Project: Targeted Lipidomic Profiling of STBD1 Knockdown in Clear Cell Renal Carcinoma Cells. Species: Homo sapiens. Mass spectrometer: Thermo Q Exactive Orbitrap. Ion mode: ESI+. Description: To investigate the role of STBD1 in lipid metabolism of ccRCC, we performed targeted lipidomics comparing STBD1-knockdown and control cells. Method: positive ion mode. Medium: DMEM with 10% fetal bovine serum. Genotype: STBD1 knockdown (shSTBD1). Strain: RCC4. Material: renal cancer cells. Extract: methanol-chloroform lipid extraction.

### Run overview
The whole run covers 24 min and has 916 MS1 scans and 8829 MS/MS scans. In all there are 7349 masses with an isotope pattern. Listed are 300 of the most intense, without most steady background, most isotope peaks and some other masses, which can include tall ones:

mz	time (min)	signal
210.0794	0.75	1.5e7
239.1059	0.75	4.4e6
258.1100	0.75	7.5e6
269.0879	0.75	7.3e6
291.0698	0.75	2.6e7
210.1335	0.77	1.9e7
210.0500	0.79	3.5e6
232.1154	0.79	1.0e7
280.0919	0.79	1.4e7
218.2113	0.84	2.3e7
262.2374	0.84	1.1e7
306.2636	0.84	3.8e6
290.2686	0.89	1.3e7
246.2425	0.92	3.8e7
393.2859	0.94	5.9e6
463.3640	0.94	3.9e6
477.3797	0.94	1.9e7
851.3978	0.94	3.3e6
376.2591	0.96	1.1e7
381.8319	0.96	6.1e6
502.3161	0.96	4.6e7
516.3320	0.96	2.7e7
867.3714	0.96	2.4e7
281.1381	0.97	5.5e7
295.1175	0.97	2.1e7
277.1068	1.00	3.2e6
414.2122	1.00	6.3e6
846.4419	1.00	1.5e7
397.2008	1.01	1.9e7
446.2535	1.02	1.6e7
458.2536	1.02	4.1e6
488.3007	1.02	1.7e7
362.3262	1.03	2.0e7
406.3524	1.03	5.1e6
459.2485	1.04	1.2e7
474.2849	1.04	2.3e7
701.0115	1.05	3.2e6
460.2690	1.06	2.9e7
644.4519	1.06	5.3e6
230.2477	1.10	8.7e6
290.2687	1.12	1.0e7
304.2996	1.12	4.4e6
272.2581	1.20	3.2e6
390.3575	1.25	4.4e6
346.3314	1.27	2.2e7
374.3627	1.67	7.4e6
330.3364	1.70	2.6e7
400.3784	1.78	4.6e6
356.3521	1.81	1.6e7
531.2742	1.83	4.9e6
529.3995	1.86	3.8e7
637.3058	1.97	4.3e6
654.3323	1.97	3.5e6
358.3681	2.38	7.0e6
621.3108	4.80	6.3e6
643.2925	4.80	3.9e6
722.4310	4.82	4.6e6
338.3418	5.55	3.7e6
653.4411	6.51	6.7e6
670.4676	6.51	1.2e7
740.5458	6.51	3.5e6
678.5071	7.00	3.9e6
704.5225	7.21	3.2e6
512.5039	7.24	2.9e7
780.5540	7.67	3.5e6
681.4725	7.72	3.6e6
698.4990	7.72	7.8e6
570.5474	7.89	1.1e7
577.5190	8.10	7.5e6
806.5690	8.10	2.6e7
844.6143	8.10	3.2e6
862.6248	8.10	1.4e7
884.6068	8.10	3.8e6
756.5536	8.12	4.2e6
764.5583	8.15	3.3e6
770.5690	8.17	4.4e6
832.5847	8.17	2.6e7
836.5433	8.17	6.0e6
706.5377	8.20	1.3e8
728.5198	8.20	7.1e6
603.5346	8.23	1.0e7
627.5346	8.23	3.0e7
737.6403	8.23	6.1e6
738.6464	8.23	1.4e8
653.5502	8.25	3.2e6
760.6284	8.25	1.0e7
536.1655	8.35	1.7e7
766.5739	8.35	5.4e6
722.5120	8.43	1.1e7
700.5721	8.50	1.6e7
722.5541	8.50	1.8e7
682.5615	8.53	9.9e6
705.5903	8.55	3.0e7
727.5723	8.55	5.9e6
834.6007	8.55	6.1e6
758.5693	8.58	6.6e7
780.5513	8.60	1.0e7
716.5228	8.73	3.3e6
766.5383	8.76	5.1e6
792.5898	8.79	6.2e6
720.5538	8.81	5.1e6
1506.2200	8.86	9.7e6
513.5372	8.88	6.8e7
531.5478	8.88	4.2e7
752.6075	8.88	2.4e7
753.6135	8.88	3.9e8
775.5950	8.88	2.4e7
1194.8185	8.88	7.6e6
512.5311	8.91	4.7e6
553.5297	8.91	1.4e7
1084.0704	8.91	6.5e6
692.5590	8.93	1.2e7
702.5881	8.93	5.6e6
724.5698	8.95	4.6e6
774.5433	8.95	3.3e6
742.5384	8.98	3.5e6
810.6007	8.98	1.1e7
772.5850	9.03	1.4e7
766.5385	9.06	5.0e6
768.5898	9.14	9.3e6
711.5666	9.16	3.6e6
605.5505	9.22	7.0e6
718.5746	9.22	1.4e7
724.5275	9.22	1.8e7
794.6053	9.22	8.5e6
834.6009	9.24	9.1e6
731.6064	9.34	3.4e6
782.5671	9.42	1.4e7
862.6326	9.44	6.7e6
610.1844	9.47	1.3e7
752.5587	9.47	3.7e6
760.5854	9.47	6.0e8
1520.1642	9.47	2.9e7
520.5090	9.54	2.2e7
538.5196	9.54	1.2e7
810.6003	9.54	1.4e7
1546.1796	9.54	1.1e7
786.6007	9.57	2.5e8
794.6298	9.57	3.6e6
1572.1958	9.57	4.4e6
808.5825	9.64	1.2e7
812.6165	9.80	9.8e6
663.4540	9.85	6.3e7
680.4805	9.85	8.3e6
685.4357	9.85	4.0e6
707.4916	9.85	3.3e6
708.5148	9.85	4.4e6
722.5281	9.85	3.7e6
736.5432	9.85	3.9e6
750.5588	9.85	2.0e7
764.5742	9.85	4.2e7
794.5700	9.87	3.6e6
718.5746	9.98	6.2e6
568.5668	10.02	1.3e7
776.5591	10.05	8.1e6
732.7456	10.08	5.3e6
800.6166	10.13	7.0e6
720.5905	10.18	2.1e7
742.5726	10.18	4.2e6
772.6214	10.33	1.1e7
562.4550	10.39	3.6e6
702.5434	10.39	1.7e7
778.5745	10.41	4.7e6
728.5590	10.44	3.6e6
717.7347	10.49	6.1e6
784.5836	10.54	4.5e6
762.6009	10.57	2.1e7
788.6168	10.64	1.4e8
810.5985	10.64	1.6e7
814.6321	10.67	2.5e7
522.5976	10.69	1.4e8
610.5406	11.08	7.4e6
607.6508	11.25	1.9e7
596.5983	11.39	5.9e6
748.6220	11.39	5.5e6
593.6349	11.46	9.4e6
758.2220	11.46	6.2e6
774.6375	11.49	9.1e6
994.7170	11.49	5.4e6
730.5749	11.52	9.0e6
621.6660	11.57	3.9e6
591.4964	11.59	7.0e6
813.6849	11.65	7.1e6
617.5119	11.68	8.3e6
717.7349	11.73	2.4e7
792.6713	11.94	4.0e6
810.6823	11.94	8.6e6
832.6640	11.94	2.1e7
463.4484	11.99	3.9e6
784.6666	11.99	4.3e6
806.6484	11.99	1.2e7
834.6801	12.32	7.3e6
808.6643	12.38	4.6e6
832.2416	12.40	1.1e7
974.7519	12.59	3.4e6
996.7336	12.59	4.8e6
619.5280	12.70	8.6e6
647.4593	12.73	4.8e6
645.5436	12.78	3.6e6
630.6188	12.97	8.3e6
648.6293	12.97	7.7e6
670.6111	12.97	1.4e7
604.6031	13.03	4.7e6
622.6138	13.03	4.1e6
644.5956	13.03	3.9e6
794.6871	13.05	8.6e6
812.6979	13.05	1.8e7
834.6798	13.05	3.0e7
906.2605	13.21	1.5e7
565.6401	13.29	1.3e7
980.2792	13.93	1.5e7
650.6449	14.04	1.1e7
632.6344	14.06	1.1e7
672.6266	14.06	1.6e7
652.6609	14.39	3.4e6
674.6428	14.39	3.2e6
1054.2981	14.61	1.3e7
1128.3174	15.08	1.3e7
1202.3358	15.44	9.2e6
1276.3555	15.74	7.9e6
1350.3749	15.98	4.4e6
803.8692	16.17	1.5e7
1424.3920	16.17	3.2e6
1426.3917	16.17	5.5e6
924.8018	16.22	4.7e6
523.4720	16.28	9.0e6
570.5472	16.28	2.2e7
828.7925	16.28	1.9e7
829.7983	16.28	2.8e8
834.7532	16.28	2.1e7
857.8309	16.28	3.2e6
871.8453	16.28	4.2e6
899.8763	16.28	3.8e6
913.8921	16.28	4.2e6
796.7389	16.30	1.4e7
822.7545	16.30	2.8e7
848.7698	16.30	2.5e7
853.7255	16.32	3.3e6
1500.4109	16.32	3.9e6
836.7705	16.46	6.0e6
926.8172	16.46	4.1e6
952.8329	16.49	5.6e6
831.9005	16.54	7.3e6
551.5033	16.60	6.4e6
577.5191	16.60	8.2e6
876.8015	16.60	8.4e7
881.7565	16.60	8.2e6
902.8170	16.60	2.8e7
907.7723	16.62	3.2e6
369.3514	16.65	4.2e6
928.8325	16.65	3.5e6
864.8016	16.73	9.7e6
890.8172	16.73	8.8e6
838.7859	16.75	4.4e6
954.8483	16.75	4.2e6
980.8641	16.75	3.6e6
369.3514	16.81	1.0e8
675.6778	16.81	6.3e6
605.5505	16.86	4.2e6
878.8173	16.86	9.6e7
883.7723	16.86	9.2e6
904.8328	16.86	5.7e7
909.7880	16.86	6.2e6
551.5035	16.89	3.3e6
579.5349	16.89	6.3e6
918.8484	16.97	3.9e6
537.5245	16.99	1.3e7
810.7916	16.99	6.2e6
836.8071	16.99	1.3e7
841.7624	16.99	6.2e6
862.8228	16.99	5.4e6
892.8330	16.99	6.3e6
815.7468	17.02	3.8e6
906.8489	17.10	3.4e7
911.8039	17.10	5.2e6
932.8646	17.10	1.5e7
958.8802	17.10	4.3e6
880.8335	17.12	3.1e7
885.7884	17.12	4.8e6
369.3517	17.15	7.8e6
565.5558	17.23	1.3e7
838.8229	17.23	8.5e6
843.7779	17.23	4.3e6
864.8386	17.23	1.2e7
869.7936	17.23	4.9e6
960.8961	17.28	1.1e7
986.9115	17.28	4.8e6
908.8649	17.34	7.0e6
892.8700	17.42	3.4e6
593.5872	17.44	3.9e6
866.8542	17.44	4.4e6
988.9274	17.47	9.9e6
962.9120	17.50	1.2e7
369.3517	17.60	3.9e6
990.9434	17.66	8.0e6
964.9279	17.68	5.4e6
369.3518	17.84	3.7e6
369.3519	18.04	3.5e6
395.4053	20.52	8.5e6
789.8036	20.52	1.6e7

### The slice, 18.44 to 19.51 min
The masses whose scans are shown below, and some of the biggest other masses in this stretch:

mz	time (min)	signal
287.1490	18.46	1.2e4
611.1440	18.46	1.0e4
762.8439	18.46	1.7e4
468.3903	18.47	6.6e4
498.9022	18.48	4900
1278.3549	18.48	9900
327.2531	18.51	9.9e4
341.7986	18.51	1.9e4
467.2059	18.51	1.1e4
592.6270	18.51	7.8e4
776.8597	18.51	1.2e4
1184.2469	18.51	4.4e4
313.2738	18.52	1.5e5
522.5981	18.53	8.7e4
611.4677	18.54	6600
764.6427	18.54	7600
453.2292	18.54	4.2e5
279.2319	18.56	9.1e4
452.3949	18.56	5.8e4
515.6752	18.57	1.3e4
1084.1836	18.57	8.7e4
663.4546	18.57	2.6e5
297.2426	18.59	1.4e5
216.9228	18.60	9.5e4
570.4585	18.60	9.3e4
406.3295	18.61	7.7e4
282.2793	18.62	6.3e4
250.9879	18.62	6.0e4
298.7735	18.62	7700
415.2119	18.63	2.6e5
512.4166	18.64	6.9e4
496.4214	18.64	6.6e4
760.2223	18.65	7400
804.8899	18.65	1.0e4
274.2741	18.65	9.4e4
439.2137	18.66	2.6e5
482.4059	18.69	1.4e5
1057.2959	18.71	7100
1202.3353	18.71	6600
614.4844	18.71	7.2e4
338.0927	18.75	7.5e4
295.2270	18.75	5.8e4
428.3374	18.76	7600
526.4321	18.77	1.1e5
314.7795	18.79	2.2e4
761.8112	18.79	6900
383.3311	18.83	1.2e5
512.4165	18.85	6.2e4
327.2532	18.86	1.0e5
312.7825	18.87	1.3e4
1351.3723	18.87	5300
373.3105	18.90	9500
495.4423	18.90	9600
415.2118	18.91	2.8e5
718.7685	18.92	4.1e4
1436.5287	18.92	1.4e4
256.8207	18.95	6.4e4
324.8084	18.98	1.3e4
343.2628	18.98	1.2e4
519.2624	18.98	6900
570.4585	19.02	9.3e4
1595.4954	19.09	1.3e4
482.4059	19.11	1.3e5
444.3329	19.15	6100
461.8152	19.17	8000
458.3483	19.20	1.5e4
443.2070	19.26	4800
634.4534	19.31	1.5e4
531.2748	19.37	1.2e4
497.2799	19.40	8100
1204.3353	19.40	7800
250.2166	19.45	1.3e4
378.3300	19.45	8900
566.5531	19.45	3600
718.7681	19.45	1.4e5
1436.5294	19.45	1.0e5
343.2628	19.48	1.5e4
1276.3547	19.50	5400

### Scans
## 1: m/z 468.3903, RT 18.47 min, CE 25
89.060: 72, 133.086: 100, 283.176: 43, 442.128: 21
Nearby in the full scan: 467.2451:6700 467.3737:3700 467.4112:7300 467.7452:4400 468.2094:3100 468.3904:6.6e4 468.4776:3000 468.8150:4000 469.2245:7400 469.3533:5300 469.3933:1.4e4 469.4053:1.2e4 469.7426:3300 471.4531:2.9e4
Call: C24H54NO7+; most likely C24H50O7 as [M+NH4]+. No structure assigned. A better scan would help confirm this. (p = 0.75).
Peak formulas, by exact mass:
283.176: C12H27O7+
Structure candidates for C24H50O7 [M+NH4]+, most likely first:
Hexaethylene glycol monododecyl ether, CCCCCCCCCCCCOCCOCCOCCOCCOCCOCCO (26%)
other (74%)

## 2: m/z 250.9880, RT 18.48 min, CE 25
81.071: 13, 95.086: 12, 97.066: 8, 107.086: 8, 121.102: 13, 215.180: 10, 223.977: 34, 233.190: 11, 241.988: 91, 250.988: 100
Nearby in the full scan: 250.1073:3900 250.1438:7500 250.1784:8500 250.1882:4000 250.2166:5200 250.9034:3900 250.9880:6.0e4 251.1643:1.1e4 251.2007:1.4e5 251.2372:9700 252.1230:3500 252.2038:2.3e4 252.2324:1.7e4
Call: No formula scored well. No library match. The spectrum may be mixed.

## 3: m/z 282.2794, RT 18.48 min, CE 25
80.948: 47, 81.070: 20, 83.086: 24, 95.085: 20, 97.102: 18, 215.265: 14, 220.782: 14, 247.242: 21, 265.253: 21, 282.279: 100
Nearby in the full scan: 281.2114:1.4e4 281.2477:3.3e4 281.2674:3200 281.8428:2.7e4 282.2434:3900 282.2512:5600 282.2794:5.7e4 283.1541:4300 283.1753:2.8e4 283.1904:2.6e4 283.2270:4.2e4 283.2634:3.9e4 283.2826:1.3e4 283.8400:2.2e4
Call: Composition C18H36NO+; not identified further. May be an in-source fragment.

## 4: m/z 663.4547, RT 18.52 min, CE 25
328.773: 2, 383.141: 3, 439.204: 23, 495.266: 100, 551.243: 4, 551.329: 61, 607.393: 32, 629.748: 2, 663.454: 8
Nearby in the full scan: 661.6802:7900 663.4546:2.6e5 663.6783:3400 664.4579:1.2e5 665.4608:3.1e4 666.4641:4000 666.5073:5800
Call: Likely Tris(2,4-di-tert-butylphenyl)phosphate, CC(C)(C)c1ccc(OP(=O)(Oc2ccc(C(C)(C)C)cc2C(C)(C)C)Oc2ccc(C(C)(C)C)cc2C(C)(C)C)c(C(C)(C)C)c1 (C42H63O4P, [M+H]+).

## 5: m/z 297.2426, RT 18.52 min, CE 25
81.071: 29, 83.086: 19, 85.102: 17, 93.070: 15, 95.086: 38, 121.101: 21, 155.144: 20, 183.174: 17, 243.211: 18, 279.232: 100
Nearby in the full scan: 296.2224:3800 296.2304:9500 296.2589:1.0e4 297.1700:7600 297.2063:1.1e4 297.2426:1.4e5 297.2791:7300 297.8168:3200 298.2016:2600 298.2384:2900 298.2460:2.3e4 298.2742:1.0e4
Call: Composition C18H33O3+; not identified further. (p = 1.00).
Peak formulas, by exact mass:
81.071: C6H9+
83.086: C6H11+
85.102: C6H13+
93.070: C7H9+
95.086: C7H11+
121.101: C9H13+
155.144: C10H19O+

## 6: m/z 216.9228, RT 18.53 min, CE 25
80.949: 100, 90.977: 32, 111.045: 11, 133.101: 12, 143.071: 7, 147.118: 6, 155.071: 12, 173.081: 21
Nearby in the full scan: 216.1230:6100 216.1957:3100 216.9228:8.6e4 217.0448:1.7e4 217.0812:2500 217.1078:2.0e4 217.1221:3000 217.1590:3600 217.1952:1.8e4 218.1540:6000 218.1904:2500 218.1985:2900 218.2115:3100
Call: Likely salt cluster ion: C2H2O4ClNa4+. (p = 0.97)

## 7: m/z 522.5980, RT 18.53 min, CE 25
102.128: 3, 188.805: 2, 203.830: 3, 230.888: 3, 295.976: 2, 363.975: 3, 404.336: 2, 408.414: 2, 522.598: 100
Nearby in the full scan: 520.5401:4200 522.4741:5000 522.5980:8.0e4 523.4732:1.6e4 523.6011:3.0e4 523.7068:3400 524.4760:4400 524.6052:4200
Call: Tentative composition C36H76N+.

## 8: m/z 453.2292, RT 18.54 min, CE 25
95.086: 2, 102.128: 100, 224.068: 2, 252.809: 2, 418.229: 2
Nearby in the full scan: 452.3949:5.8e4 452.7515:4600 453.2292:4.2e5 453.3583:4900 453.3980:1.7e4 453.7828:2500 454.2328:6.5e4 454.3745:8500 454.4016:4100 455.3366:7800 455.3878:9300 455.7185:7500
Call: By mass alone: 102.128 C6H16N+. No formula scored well. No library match.

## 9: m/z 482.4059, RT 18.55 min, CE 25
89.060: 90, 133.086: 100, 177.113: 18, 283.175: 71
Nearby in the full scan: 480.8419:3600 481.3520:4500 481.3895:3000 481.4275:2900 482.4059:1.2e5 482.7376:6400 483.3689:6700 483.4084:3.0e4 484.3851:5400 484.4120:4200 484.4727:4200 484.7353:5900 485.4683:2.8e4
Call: C25H56NO7+; most likely C25H52O7 as [M+NH4]+. No structure assigned. (p = 0.93). Likely class: Organooxygen compounds.
Structure candidates for C25H52O7 [M+NH4]+, most likely first:
CCCCCCCCCCCCCOCCOCCOCCOCCOCCOCCO (28%)
CCCCCCCCCCCC(C)OCCOCCOCCOCCOCCOCCO (in silico) (6%)
other (66%)

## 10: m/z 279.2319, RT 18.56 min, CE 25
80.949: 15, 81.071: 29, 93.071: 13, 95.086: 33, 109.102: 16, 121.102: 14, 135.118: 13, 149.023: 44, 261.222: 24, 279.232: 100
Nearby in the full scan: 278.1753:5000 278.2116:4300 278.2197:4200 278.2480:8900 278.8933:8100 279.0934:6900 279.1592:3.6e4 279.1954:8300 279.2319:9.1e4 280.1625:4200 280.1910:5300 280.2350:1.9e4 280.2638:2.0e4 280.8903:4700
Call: Composition C18H31O2+; not identified further. (p = 1.00).
Peak formulas, by exact mass:
81.071: C6H9+
93.071: C7H9+
95.086: C7H11+
109.102: C8H13+
121.102: C9H13+
135.118: C10H15+
261.222: C18H29O+ (loss of H2O)
279.232: C18H31O2+ precursor

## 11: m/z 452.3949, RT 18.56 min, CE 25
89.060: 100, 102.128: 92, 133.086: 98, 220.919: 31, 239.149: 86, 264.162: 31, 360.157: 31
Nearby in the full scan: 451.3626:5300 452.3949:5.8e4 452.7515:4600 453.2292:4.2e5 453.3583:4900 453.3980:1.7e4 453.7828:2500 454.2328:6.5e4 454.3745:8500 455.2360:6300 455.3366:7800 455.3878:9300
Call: Tentative composition C24H54NO6+. (p = 0.85)

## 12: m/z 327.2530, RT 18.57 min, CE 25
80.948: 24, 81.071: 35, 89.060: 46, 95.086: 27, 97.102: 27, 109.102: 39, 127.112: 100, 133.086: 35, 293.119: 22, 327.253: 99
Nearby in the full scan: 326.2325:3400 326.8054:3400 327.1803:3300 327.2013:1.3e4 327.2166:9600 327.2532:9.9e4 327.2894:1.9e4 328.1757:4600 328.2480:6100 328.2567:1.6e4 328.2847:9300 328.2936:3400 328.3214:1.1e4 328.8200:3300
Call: Composition C19H35O4+; not identified further. (p = 1.00).
Peak formulas, by exact mass:
81.071: C6H9+
95.086: C7H11+
97.102: C7H13+
109.102: C8H13+
127.112: C8H15O+
327.253: C19H35O4+ precursor

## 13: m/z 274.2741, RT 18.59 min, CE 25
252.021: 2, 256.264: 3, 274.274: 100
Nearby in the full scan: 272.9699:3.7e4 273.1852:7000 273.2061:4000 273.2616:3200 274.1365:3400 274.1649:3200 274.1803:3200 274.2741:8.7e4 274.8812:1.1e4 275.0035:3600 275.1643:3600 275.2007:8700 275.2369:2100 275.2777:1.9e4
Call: Composition C16H36NO2+; not identified further. A better scan would help confirm this. (p = 0.95).
Peak formulas, by exact mass:
256.264: C16H34NO+ (loss of H2O)
274.274: C16H36NO2+ precursor

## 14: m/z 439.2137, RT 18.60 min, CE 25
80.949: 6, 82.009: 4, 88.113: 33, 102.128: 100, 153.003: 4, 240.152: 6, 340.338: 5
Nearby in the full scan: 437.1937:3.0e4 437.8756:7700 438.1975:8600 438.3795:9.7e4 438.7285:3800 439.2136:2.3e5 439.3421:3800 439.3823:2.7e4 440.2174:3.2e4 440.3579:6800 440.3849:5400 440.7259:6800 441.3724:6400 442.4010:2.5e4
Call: By mass alone: 102.128 C6H16N+, 88.113 C5H14N+. No formula scored well. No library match.

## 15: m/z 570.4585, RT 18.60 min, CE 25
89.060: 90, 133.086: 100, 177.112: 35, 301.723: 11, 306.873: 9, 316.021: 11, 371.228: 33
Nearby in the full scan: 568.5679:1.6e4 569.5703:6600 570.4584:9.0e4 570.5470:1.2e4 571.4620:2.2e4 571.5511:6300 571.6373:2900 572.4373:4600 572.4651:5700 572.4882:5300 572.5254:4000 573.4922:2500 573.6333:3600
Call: C29H64NO9+; most likely C29H60O9 as [M+NH4]+. No structure assigned. (p = 0.94).
Peak formulas, by exact mass:
89.060: C4H9O2+
133.086: C6H13O3+
177.112: C8H17O4+
Structure candidates for C29H60O9 [M+NH4]+, most likely first:
CCCCCCCCCCCC(C)OCCOCCOCCOCCOCCOCCOCCOCCO (26%)
CCCCCCCCCCCCCOCCOCCOCCOCCOCCOCCOCCOCCO (14%)
CCCCCCCCCCC(CC)OCCOCCOCCOCCOCCOCCOCCOCCO (in silico) (4%)
CCCCCCC(CCCCCC)OCCOCCOCCOCCOCCOCCOCCOCCO (in silico) (3%)
other (53%)

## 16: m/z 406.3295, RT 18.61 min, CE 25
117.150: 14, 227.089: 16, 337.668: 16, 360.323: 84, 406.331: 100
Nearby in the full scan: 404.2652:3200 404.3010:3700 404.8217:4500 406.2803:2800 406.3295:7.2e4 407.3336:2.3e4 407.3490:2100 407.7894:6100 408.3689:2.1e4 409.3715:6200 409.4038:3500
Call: Tentative composition C23H45NNaO3+. A better scan would help confirm this.

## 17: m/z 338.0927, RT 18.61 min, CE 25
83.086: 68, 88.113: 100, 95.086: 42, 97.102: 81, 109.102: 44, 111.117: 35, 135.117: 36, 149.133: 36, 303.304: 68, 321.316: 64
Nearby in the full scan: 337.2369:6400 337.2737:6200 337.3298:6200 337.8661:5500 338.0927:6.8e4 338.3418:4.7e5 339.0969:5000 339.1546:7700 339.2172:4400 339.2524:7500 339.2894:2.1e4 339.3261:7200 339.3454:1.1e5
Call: By mass alone: 135.117 C10H15+, 111.117 C8H15+, 109.102 C8H13+, 97.102 C7H13+, 95.086 C7H11+, 88.113 C5H14N+, 83.086 C6H11+. No formula scored well. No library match. The spectrum may be mixed.

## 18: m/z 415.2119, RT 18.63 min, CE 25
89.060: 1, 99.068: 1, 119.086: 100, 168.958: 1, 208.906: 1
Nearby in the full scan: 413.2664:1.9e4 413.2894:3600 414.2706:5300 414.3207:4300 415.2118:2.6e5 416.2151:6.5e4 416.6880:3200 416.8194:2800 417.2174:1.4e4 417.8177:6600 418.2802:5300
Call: Composition C24H31O6+; not identified further. (p = 0.92).
Peak formulas, by exact mass:
119.086: C9H11+

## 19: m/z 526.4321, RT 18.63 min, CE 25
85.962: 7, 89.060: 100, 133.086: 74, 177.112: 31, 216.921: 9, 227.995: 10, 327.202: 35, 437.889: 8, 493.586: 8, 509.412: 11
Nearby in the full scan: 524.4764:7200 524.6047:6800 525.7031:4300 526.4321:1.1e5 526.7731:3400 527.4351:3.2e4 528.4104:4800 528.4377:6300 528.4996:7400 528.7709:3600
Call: C27H60NO8+; most likely C27H56O8 as [M+NH4]+. No structure assigned. (p = 0.96). Likely class: Organooxygen compounds.
Peak formulas, by exact mass:
327.202: C14H31O8+
Structure candidates for C27H56O8 [M+NH4]+, most likely first:
CCCCCCCCCCCCCOCCOCCOCCOCCOCCOCCOCCO (19%)
CCCCCCCCCCCC(C)OCCOCCOCCOCCOCCOCCOCCO (in silico) (10%)
other (71%)

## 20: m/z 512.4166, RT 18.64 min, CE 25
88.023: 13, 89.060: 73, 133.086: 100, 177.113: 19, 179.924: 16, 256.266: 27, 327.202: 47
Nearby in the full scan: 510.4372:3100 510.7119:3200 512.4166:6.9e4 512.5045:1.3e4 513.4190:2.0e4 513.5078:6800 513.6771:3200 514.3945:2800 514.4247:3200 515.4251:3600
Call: Composition C26H58NO8+; not identified further. (p = 0.99). Likely class: Organooxygen compounds.
Peak formulas, by exact mass:
89.060: C4H9O2+
133.086: C6H13O3+
177.113: C8H17O4+
256.266: C16H34NO+
327.202: C14H31O8+

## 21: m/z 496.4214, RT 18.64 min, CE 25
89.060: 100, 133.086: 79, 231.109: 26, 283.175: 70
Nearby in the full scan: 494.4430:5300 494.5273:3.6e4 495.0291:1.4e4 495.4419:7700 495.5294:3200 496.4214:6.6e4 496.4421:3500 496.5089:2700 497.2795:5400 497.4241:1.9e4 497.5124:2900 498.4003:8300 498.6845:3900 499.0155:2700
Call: C26H58NO7+; most likely C26H54O7 as [M+NH4]+. No structure assigned. (p = 0.90) Likely class: Organooxygen compounds.

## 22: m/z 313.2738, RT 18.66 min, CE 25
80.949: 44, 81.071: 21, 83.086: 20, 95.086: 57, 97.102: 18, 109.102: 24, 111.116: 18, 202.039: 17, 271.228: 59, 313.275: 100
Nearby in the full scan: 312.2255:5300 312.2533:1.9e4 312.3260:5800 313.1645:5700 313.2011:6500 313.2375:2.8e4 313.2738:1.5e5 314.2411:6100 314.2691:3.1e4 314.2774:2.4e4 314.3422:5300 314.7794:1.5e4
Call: Composition C19H37O3+; not identified further. (p = 1.00). Likely class: Glycerolipids.
Peak formulas, by exact mass:
81.071: C6H9+
83.086: C6H11+
95.086: C7H11+
97.102: C7H13+
109.102: C8H13+
271.228: C16H31O3+ (loss of C3H6)
313.275: C19H37O3+ precursor

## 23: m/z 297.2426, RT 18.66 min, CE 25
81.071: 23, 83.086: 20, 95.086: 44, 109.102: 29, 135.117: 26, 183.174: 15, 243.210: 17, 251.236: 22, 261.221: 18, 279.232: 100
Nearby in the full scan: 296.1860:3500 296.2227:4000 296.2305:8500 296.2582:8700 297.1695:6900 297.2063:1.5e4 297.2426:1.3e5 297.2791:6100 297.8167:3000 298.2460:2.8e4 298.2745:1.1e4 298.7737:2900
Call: Composition C18H33O3+; not identified further. (p = 1.00).
Peak formulas, by exact mass:
81.071: C6H9+
83.086: C6H11+
95.086: C7H11+
109.102: C8H13+
135.117: C10H15+
279.232: C18H31O2+ (loss of H2O)

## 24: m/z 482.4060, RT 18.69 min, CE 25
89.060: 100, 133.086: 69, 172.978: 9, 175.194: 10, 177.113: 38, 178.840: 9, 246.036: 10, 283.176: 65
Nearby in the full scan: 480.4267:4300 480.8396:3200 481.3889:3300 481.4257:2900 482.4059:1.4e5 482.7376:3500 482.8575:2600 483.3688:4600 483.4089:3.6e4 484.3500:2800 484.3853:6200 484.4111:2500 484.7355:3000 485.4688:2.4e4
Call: C25H56NO7+; most likely C25H52O7 as [M+NH4]+. No structure assigned. (p = 0.92).
Peak formulas, by exact mass:
283.176: C12H27O7+
Structure candidates for C25H52O7 [M+NH4]+, most likely first:
CCCCCCCCCCCCCOCCOCCOCCOCCOCCOCCO (28%)
CCCCCCCCCCCC(C)OCCOCCOCCOCCOCCOCCO (in silico) (6%)
other (66%)

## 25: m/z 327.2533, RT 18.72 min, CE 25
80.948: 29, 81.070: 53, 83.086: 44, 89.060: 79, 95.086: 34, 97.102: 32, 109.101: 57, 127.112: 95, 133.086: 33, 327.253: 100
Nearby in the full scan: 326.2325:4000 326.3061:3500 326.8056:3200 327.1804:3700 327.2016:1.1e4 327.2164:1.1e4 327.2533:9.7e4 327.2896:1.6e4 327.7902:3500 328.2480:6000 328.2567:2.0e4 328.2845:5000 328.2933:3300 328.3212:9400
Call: Composition C19H35O4+; not identified further. (p = 1.00).
Peak formulas, by exact mass:
81.070: C6H9+
83.086: C6H11+
95.086: C7H11+
97.102: C7H13+
109.101: C8H13+
127.112: C8H15O+
327.253: C19H35O4+ precursor

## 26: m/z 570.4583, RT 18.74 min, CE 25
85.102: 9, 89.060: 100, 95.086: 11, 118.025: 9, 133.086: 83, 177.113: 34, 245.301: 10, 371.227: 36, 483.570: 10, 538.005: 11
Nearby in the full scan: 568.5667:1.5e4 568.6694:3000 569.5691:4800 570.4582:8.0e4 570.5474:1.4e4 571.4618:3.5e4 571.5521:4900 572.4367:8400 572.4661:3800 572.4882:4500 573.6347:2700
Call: C29H64NO9+; most likely C29H60O9 as [M+NH4]+. No structure assigned. (p = 0.93).
Peak formulas, by exact mass:
85.102: C6H13+
89.060: C4H9O2+
95.086: C7H11+
133.086: C6H13O3+
177.113: C8H17O4+
Structure candidates for C29H60O9 [M+NH4]+, most likely first:
CCCCCCCCCCCC(C)OCCOCCOCCOCCOCCOCCOCCOCCO (26%)
CCCCCCCCCCCCCOCCOCCOCCOCCOCCOCCOCCOCCO (14%)
CCCCCCCCCCC(CC)OCCOCCOCCOCCOCCOCCOCCOCCO (in silico) (4%)
CCCCCCC(CCCCCC)OCCOCCOCCOCCOCCOCCOCCOCCO (in silico) (3%)
other (53%)

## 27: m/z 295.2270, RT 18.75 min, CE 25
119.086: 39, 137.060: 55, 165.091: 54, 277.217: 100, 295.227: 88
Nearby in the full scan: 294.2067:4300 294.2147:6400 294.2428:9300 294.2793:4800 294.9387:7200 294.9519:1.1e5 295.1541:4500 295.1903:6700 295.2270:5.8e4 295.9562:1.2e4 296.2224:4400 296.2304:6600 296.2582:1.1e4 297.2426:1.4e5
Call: Composition C18H31O3+; not identified further. (p = 0.98).
Peak formulas, by exact mass:
119.086: C9H11+
137.060: C8H9O2+
165.091: C10H13O2+
277.217: C18H29O2+ (loss of H2O)
295.227: C18H31O3+ precursor
Structure candidates for C18H30O3 [M+H]+, most likely first:
OPC-8, CCC=CCC1C(=O)CCC1CCCCCCCC(=O)O (7%)
5-(8-hydroxyundecyl)-2-methylbenzene-1,3-diol, CCCC(O)CCCCCCCc1cc(O)c(C)c(O)c1 (3%)
other (90%)

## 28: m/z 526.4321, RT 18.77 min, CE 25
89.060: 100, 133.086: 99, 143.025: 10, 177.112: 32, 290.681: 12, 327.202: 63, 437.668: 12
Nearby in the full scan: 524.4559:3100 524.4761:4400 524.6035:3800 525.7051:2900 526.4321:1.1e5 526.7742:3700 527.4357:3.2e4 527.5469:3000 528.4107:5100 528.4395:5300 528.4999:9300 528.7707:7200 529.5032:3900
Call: C27H60NO8+; most likely C27H56O8 as [M+NH4]+. No structure assigned. (p = 0.97). Likely class: Organooxygen compounds.
Peak formulas, by exact mass:
327.202: C14H31O8+
Structure candidates for C27H56O8 [M+NH4]+, most likely first:
CCCCCCCCCCCCCOCCOCCOCCOCCOCCOCCOCCO (19%)
CCCCCCCCCCCC(C)OCCOCCOCCOCCOCCOCCOCCO (in silico) (10%)
other (71%)

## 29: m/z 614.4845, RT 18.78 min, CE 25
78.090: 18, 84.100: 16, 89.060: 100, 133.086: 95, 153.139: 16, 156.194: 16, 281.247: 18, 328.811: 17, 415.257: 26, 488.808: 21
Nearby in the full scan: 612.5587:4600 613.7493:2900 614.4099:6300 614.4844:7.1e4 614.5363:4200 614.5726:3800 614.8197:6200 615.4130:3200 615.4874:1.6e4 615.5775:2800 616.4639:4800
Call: Tentative composition C31H68NO10+.

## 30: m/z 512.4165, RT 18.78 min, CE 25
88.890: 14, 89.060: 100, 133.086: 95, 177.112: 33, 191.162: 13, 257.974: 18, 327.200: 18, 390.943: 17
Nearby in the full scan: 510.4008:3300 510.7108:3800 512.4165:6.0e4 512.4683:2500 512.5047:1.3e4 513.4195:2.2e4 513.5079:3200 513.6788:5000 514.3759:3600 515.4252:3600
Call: C26H58NO8+; most likely C26H54O8 as [M+NH4]+. No structure assigned. (p = 0.94). Likely class: Organooxygen compounds.
Peak formulas, by exact mass:
89.060: C4H9O2+
133.086: C6H13O3+
177.112: C8H17O4+

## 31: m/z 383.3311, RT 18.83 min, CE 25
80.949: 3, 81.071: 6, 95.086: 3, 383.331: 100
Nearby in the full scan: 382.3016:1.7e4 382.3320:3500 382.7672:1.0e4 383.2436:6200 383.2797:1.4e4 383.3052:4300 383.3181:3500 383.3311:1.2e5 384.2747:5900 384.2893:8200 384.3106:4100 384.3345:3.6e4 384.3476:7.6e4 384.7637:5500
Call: Composition C27H43O+; not identified further. (p = 0.97). Likely class: Steroids and steroid derivatives.
Peak formulas, by exact mass:
81.071: C6H9+
95.086: C7H11+
383.331: C27H43O+ precursor
Structure candidates, most likely first:
3,5-cholestadien-7-one, CC(C)CCCC(C)C1CCC2C3C(=O)C=C4C=CCCC4(C)C3CCC12C as [M+H]+ (45%)
CC(C)CCCC(C)C1CCC2C3C(C=O)=C4C=CCCC4(C)C3CCC12C as [M+H]+ (13%)
CC(C)CCCC(C)C1CCC2C3C(O)C4OC45CC(O)CCC5(C)C3CCC12C as [M+H-2H2O]+ (6%)
other (36%)

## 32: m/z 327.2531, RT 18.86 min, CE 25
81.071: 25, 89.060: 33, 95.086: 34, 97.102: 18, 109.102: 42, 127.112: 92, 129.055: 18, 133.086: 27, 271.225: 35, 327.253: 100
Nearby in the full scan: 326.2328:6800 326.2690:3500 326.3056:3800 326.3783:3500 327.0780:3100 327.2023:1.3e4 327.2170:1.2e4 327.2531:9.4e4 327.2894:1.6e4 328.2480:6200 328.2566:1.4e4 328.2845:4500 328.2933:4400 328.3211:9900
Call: Composition C19H35O4+; not identified further. (p = 1.00).
Peak formulas, by exact mass:
81.071: C6H9+
95.086: C7H11+
97.102: C7H13+
109.102: C8H13+
127.112: C8H15O+
129.055: C6H9O3+
327.253: C19H35O4+ precursor

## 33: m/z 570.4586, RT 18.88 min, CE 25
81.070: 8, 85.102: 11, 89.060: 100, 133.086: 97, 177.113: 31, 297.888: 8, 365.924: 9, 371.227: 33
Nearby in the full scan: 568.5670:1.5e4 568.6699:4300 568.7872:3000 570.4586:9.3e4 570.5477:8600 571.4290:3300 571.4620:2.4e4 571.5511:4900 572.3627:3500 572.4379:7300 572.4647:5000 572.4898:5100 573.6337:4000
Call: C29H64NO9+; most likely C29H60O9 as [M+NH4]+. No structure assigned. (p = 0.94). Likely class: Organooxygen compounds.
Peak formulas, by exact mass:
81.070: C6H9+
85.102: C6H13+
89.060: C4H9O2+
133.086: C6H13O3+
177.113: C8H17O4+
Structure candidates for C29H60O9 [M+NH4]+, most likely first:
CCCCCCCCCCCC(C)OCCOCCOCCOCCOCCOCCOCCOCCO (26%)
CCCCCCCCCCCCCOCCOCCOCCOCCOCCOCCOCCOCCO (14%)
CCCCCCCCCCC(CC)OCCOCCOCCOCCOCCOCCOCCOCCO (in silico) (4%)
CCCCCCC(CCCCCC)OCCOCCOCCOCCOCCOCCOCCOCCO (in silico) (3%)
other (53%)

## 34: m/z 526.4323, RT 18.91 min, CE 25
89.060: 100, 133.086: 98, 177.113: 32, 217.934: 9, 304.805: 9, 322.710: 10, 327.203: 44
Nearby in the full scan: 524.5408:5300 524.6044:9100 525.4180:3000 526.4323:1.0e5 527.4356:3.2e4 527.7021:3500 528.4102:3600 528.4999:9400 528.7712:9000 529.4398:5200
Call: C27H60NO8+; most likely C27H56O8 as [M+NH4]+. No structure assigned. (p = 0.98). Likely class: Organooxygen compounds.
Peak formulas, by exact mass:
327.203: C14H31O8+
Structure candidates for C27H56O8 [M+NH4]+, most likely first:
CCCCCCCCCCCCCOCCOCCOCCOCCOCCOCCOCCO (19%)
CCCCCCCCCCCC(C)OCCOCCOCCOCCOCCOCCOCCO (in silico) (10%)
other (71%)

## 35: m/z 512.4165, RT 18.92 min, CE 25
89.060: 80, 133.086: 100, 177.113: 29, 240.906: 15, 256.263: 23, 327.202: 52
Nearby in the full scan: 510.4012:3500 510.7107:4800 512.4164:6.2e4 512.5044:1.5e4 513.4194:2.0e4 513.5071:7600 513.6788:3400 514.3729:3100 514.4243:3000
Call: C26H58NO8+; most likely C26H54O8 as [M+NH4]+. No structure assigned. (p = 0.95). Likely class: Organooxygen compounds.
Peak formulas, by exact mass:
89.060: C4H9O2+
133.086: C6H13O3+
177.113: C8H17O4+

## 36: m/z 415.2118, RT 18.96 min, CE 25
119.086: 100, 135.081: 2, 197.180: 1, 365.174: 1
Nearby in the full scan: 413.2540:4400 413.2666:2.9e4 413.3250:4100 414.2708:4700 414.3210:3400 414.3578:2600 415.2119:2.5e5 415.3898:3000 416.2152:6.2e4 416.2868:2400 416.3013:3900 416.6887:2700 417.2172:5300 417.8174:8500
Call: Composition C24H31O6+; not identified further. (p = 0.95).
Peak formulas, by exact mass:
119.086: C9H11+
Structure candidates, most likely first:
Dimethyldibenzylidene sorbitol, Cc1ccc(C2OC3COC(c4ccc(C)c(C)c4)OC3C(C(O)CO)O2)cc1C as [M+H]+ (25%)
CCc1ccc(C2OC3COC(c4ccc(CC)cc4)OC3C(C(O)CO)O2)cc1 as [M+H]+ (7%)
Schizandrin, COc1cc2c(c(OC)c1OC)-c1c(cc(OC)c(OC)c1OC)CC(C)(O)C(C)C2 as [M+H-H2O]+ (5%)
other (63%)

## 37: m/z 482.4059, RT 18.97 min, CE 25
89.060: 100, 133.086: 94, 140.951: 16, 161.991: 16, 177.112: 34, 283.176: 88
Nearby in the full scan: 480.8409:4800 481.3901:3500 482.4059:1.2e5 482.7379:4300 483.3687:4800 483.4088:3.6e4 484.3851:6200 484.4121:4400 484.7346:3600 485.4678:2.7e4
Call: C25H56NO7+; most likely C25H52O7 as [M+NH4]+. No structure assigned. (p = 0.93). Likely class: Organooxygen compounds.
Peak formulas, by exact mass:
283.176: C12H27O7+
Structure candidates for C25H52O7 [M+NH4]+, most likely first:
CCCCCCCCCCCCCOCCOCCOCCOCCOCCOCCO (28%)
CCCCCCCCCCCC(C)OCCOCCOCCOCCOCCOCCO (in silico) (6%)
other (66%)

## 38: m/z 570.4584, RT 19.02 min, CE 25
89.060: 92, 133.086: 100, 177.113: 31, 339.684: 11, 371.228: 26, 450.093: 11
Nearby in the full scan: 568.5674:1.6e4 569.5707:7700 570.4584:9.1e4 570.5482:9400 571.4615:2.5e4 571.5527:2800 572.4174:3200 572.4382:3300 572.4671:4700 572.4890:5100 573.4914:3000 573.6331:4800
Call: C29H64NO9+; most likely C29H60O9 as [M+NH4]+. No structure assigned. (p = 0.95).
Peak formulas, by exact mass:
89.060: C4H9O2+
133.086: C6H13O3+
177.113: C8H17O4+
371.228: C16H35O9+
Structure candidates for C29H60O9 [M+NH4]+, most likely first:
CCCCCCCCCCCC(C)OCCOCCOCCOCCOCCOCCOCCOCCO (26%)
CCCCCCCCCCCCCOCCOCCOCCOCCOCCOCCOCCOCCO (14%)
CCCCCCCCCCC(CC)OCCOCCOCCOCCOCCOCCOCCOCCO (in silico) (4%)
CCCCCCC(CCCCCC)OCCOCCOCCOCCOCCOCCOCCOCCO (in silico) (3%)
other (53%)

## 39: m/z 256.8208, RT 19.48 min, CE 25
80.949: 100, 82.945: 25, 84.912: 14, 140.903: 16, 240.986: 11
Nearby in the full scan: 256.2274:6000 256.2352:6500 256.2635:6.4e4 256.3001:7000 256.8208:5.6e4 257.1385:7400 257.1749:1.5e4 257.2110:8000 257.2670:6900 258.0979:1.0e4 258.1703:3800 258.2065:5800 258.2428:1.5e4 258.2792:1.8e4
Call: Likely inorganic or metal-containing ion. (p = 0.65)

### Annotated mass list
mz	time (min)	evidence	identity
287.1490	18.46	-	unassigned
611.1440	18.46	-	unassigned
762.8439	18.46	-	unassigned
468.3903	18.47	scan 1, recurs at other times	probably C24H50O7 [M+NH4]+ (perhaps background, or a peak's tail)
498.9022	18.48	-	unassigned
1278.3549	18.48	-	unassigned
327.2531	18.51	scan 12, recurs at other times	C19H35O4+ (perhaps background, or a peak's tail)
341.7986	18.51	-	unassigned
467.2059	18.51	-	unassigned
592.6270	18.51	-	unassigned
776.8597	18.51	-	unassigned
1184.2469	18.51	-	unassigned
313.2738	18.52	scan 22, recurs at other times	C19H37O3+ (perhaps background, or a peak's tail)
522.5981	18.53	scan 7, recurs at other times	tentatively C36H76N+ (perhaps background, or a peak's tail)
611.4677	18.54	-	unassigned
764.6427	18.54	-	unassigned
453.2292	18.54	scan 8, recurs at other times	unassigned (perhaps background, or a peak's tail)
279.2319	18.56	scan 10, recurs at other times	C18H31O2+ (perhaps background, or a peak's tail)
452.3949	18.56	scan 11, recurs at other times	tentatively C24H54NO6+ (perhaps background, or a peak's tail)
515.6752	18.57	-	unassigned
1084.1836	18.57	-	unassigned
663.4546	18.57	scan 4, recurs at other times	likely Tris(2,4-di-tert-butylphenyl)phosphate, C42H63O4P [M+H]+, usually a lab contaminant (perhaps background, or a peak's tail)
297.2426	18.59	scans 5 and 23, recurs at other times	C18H33O3+ (perhaps background, or a peak's tail)
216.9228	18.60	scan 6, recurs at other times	probably a salt cluster ion (perhaps background, or a peak's tail)
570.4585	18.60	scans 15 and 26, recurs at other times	probably C29H60O9 [M+NH4]+ (perhaps background, or a peak's tail)
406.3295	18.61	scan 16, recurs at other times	tentatively C23H45NNaO3+ (perhaps background, or a peak's tail)
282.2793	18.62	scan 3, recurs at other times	probably C18H36NO+ (perhaps background, or a peak's tail)
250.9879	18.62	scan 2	unassigned
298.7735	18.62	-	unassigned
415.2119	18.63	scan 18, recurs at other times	C24H31O6+ (perhaps background, or a peak's tail)
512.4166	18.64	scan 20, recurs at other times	C26H58NO8+ (perhaps background, or a peak's tail)
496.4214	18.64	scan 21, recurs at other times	probably C26H54O7 [M+NH4]+ (perhaps background, or a peak's tail)
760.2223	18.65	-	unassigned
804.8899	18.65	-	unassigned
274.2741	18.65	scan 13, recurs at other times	probably C16H36NO2+ (perhaps background, or a peak's tail)
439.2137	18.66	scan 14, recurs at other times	unassigned (perhaps background, or a peak's tail)
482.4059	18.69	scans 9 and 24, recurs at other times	probably C25H52O7 [M+NH4]+ (perhaps background, or a peak's tail)
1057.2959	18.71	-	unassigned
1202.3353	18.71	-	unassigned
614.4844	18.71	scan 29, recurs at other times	tentatively C31H68NO10+ (perhaps background, or a peak's tail)
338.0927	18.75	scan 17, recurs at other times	unassigned (perhaps background, or a peak's tail)
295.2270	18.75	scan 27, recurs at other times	C18H31O3+ (perhaps background, or a peak's tail)
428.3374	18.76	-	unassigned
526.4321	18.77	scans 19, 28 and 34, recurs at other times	probably C27H56O8 [M+NH4]+ (perhaps background, or a peak's tail)
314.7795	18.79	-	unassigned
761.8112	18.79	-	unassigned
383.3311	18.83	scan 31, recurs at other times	C27H43O+ (perhaps background, or a peak's tail)
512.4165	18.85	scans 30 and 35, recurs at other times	probably C26H54O8 [M+NH4]+ (perhaps background, or a peak's tail)
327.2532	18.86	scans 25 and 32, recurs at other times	C19H35O4+ (perhaps background, or a peak's tail)
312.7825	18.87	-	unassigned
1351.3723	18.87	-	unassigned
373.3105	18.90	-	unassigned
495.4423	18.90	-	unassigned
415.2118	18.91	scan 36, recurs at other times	C24H31O6+ (perhaps background, or a peak's tail)
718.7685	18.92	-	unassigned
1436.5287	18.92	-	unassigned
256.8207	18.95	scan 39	probably an inorganic or metal-containing ion
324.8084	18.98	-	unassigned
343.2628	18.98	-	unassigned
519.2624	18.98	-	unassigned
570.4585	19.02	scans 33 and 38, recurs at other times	probably C29H60O9 [M+NH4]+ (perhaps background, or a peak's tail)
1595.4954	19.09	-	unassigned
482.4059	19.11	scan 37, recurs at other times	probably C25H52O7 [M+NH4]+ (perhaps background, or a peak's tail)
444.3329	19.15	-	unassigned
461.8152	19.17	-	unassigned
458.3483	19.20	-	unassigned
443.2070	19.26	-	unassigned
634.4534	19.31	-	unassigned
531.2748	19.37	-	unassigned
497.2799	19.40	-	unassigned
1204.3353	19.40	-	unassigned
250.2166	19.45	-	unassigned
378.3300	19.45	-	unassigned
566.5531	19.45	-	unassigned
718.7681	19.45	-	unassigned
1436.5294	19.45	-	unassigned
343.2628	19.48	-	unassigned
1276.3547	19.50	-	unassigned